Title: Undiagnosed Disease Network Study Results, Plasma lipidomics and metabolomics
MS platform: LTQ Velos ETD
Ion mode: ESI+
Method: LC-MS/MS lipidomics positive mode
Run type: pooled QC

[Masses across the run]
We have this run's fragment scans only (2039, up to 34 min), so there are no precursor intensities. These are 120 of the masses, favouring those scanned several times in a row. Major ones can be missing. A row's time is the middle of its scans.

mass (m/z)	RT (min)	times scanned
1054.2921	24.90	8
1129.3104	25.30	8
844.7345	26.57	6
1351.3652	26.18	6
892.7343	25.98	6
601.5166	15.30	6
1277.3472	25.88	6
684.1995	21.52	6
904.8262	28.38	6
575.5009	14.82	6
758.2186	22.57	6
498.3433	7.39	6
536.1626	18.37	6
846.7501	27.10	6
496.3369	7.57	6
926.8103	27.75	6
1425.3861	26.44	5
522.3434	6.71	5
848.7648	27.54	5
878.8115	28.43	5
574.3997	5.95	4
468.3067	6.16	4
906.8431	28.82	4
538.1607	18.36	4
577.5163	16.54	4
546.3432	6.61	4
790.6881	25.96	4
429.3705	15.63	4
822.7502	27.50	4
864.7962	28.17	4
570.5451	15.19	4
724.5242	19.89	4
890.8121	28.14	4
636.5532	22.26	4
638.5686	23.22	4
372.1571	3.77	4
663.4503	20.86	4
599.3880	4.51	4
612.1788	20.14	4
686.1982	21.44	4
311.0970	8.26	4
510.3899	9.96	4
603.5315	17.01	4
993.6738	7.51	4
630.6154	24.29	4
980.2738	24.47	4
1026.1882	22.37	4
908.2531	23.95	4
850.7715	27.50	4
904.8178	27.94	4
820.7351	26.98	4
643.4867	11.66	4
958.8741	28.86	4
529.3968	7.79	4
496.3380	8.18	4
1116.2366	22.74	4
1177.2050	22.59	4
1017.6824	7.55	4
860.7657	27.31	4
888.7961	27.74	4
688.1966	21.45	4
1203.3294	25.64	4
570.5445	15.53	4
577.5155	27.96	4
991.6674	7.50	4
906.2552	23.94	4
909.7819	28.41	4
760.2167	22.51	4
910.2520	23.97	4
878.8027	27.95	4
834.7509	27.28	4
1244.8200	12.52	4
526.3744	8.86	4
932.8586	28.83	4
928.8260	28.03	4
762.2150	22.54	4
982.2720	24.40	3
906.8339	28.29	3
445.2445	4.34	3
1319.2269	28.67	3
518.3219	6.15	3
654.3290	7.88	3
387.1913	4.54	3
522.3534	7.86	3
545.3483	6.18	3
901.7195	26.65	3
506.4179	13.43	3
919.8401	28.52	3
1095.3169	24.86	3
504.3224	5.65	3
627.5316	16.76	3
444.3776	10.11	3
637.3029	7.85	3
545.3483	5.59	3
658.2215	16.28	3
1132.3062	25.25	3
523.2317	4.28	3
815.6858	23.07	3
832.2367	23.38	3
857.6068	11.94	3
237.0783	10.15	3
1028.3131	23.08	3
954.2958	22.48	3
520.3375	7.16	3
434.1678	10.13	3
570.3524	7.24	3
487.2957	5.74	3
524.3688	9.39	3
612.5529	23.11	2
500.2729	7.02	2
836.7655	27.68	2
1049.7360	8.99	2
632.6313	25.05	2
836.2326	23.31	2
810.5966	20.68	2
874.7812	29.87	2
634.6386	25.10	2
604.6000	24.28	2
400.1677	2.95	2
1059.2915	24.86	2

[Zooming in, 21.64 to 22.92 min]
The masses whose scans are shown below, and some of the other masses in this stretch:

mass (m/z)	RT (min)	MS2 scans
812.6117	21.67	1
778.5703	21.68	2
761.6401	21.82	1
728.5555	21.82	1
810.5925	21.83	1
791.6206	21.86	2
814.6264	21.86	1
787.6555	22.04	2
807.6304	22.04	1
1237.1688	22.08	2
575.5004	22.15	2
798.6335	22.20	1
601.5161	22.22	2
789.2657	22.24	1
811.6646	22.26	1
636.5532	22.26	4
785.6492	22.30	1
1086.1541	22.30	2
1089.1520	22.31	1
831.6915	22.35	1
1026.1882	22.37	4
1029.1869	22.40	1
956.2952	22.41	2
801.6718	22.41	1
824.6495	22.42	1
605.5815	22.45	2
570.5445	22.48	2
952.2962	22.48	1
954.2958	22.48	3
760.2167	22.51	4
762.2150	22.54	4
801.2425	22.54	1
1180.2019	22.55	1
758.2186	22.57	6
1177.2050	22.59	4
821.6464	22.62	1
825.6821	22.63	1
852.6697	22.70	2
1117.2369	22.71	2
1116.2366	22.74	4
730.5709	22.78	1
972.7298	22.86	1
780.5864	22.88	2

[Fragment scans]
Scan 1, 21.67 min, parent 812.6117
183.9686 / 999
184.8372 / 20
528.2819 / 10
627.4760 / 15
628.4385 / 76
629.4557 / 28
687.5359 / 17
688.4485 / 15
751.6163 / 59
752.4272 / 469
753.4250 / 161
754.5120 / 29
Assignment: Tentative composition C46H87NO8P+. This scan alone may not settle the call. Much of the strong signal is not assigned to this ion.

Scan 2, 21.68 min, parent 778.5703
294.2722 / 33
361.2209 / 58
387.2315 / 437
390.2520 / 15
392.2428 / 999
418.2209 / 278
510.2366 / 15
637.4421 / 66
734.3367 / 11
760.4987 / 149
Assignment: Ion formula C45H81NO7P+; adduct and structure open. This scan alone may not settle the call.

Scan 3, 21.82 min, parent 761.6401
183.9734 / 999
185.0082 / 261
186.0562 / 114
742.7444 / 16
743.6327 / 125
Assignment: Tentative composition C43H88N2O6P+. What was isolated is the M+2 isotope of that ion.

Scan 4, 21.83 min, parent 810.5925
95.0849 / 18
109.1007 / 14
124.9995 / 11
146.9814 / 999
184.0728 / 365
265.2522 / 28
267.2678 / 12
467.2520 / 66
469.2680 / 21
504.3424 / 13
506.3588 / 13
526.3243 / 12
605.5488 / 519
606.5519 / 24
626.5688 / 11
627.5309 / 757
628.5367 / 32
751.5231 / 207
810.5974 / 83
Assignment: Tentative composition C44H86NNaO8P+. This scan alone may not settle the call.
Annotated peaks: 146.9814 C2H5NaO4P+; 467.2520 C23H41NaO6P+; 751.5231 C41H77NaO8P+ loss of C3H9N; 810.5974 C44H86NNaO8P+ precursor

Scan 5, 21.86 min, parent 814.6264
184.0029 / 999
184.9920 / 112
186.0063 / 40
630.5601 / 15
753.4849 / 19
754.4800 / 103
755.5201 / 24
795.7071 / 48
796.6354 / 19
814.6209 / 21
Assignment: Tentative composition C46H89NO8P+. This scan alone may not settle the call.

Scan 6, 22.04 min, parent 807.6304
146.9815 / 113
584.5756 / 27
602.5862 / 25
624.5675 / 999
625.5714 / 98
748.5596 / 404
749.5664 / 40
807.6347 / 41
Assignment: A weak lead: SM 40:2;O2, C45H89N2O6P, [M+Na]+.
Annotated peaks: 146.9815 C2H5NaO4P+; 748.5596 C42H80NNaO6P+ loss of C3H9N; 807.6347 C45H89N2NaO6P+ precursor

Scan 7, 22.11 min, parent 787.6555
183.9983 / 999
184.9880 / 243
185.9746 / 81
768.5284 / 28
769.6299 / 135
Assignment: Tentative composition C45H90N2O6P+. What was isolated is the M+2 isotope of that ion.

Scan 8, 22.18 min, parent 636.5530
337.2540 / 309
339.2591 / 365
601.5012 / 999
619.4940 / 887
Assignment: Tentative composition C39H74NO5+. This scan alone may not settle the call.

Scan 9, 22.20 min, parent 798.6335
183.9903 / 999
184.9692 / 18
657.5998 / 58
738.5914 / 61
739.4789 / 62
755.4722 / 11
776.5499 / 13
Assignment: Tentative composition C46H89NO7P+. This scan alone may not settle the call.

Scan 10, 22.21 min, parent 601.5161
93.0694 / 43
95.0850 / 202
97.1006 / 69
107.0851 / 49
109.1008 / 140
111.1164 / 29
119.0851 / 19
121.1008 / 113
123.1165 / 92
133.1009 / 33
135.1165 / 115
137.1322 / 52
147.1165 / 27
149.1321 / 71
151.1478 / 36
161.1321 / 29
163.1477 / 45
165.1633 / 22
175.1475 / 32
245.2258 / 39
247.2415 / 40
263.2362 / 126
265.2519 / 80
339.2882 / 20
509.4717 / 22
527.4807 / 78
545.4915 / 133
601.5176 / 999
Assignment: Tentative composition C39H69O4+.
Annotated peaks: 93.0694 C7H9+; 95.0850 C7H11+; 97.1006 C7H13+; 107.0851 C8H11+; 109.1008 C8H13+; 111.1164 C8H15+; 119.0851 C9H11+; 121.1008 C9H13+; 123.1165 C9H15+; 133.1009 C10H13+; 135.1165 C10H15+; 137.1322 C10H17+; 147.1165 C11H15+; 149.1321 C11H17+; 151.1478 C11H19+; 161.1321 C12H17+; 163.1477 C12H19+; 165.1633 C12H21+; 175.1475 C13H19+; 245.2258 C18H29+; 247.2415 C18H31+; 263.2362 C18H31O+; 265.2519 C18H33O+; 339.2882 C21H39O3+; 509.4717 C36H61O+ loss of C3H8O3; 527.4807 C36H63O2+ loss of C3H6O2; 545.4915 C36H65O3+ loss of C3H4O; 601.5176 C39H69O4+ precursor

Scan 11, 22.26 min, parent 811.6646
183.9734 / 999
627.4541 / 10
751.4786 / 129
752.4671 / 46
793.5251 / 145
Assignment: Tentative composition C47H92N2O6P+. Another ion of the same compound would help confirm this.

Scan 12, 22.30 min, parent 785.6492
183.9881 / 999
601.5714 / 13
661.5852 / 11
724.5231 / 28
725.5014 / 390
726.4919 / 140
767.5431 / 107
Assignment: Tentative composition C45H90N2O6P+. This scan alone may not settle the call.

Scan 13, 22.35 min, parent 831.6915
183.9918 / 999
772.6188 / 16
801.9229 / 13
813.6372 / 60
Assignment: Ion C47H96N2O7P+, likely [M+H]+ of C47H95N2O7P; structure open. This scan alone may not settle the call.
Annotated peaks: 183.9918 C7H5O4P+•

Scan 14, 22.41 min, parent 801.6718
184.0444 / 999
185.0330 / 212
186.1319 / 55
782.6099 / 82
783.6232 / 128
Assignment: Tentative composition C46H92N2O6P+. What was isolated is the M+2 isotope of that ion.

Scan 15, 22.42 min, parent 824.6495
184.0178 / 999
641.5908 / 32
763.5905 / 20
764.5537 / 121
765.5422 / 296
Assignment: Tentative composition C48H91NO7P+. Much of the strong signal is not assigned to this ion.

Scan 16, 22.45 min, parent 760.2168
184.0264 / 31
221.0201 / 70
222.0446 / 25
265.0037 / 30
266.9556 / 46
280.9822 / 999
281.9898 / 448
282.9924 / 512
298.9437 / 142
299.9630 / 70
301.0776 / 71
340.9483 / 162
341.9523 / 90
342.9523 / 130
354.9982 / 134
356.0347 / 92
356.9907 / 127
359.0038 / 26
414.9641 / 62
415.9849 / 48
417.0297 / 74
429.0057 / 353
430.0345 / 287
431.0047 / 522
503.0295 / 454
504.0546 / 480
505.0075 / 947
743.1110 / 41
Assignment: Reads as siloxane background ion. This scan alone may not settle the call.

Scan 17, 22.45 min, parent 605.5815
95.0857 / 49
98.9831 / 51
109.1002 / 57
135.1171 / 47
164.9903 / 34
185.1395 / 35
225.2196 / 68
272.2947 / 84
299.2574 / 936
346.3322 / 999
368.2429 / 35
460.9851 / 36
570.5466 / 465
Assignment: Neutral losses: H2O + NH3 to 570.5466. By mass alone: 109.1002 C8H13+. No confident formula. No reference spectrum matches.

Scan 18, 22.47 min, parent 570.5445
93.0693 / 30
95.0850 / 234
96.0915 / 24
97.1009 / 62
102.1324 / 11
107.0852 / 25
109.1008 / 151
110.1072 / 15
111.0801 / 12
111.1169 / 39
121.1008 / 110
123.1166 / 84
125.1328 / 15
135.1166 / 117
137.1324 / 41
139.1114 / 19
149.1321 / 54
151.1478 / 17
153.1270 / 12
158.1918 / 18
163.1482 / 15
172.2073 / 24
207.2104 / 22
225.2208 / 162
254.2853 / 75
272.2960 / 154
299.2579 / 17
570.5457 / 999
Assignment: Tentative composition C35H72NO4+. This scan alone may not settle the call.
Annotated peaks: 93.0693 C7H9+; 95.0850 C7H11+; 97.1009 C7H13+; 107.0852 C8H11+; 109.1008 C8H13+; 111.0801 C7H11O+; 111.1169 C8H15+; 121.1008 C9H13+; 123.1166 C9H15+; 125.1328 C9H17+; 135.1166 C10H15+; 137.1324 C10H17+; 139.1114 C9H15O+; 149.1321 C11H17+; 151.1478 C11H19+; 153.1270 C10H17O+; 163.1482 C12H19+; 207.2104 C15H27+; 225.2208 C15H29O+; 299.2579 C18H35O3+; 570.5457 C35H72NO4+ precursor

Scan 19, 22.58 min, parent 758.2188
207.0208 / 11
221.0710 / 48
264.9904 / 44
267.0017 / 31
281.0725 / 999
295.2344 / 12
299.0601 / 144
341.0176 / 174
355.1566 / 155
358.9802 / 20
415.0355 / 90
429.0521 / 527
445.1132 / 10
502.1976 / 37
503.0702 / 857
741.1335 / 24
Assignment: Reads as siloxane background ion. This scan alone may not settle the call.

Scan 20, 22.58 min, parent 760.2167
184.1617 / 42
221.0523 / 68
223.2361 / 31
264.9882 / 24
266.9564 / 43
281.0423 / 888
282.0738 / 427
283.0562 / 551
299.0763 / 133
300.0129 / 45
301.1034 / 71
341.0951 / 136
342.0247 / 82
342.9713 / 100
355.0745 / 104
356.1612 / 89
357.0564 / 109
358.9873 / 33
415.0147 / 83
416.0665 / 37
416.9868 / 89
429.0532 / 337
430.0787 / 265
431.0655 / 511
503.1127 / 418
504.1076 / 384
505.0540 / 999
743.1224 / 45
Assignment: Reads as siloxane background ion. This scan alone may not settle the call.

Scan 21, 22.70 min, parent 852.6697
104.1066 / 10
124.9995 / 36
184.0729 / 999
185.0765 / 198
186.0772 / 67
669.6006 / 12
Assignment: A weak lead: PC O-42:5, C50H92NO7P, [M+H]+. What was isolated is the M+2 isotope of that ion.

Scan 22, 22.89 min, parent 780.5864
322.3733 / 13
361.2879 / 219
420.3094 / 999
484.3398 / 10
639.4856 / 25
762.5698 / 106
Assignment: Ion C45H83NO7P+, likely [M+H]+ of C45H82NO7P; structure open. Likely class: Glycerophospholipids. This scan alone may not settle the call.
Annotated peaks: 361.2879 C27H37+; 420.3094 C25H42NO4+

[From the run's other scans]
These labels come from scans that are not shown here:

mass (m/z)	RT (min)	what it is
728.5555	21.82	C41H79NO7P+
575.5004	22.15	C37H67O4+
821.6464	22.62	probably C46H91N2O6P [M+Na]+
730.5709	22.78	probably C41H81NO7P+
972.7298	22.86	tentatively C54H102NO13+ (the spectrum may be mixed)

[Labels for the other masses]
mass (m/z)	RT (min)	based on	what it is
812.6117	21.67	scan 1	tentatively C46H87NO8P+ (the spectrum may be mixed)
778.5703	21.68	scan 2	probably C45H81NO7P+
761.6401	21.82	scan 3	perhaps an isotope peak of C43H88N2O6P+
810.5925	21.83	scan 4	tentatively C44H86NNaO8P+
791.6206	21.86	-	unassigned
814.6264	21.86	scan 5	tentatively C46H89NO8P+
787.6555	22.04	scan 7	perhaps an isotope peak of C45H90N2O6P+
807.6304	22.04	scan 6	tentatively SM 40:2;O2, C45H89N2O6P [M+Na]+
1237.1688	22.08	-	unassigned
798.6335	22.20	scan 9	tentatively C46H89NO7P+
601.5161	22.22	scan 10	tentatively C39H69O4+
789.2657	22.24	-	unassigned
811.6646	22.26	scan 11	tentatively C47H92N2O6P+
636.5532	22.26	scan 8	tentatively C39H74NO5+
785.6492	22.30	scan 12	tentatively C45H90N2O6P+
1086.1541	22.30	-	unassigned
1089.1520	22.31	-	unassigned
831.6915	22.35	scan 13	probably C47H95N2O7P [M+H]+
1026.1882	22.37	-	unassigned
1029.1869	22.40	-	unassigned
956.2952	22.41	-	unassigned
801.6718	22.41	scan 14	perhaps an isotope peak of C46H92N2O6P+
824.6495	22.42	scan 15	tentatively C48H91NO7P+ (the spectrum may be mixed)
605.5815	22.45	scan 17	unassigned
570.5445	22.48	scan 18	tentatively C35H72NO4+
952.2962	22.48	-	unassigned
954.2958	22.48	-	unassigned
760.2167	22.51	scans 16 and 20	probably a siloxane background ion
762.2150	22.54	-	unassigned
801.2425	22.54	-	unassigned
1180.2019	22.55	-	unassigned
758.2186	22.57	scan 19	probably a siloxane background ion
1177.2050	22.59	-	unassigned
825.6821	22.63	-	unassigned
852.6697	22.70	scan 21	perhaps an isotope peak of C50H93NO7P+
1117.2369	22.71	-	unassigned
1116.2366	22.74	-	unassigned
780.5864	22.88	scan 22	probably C45H82NO7P [M+H]+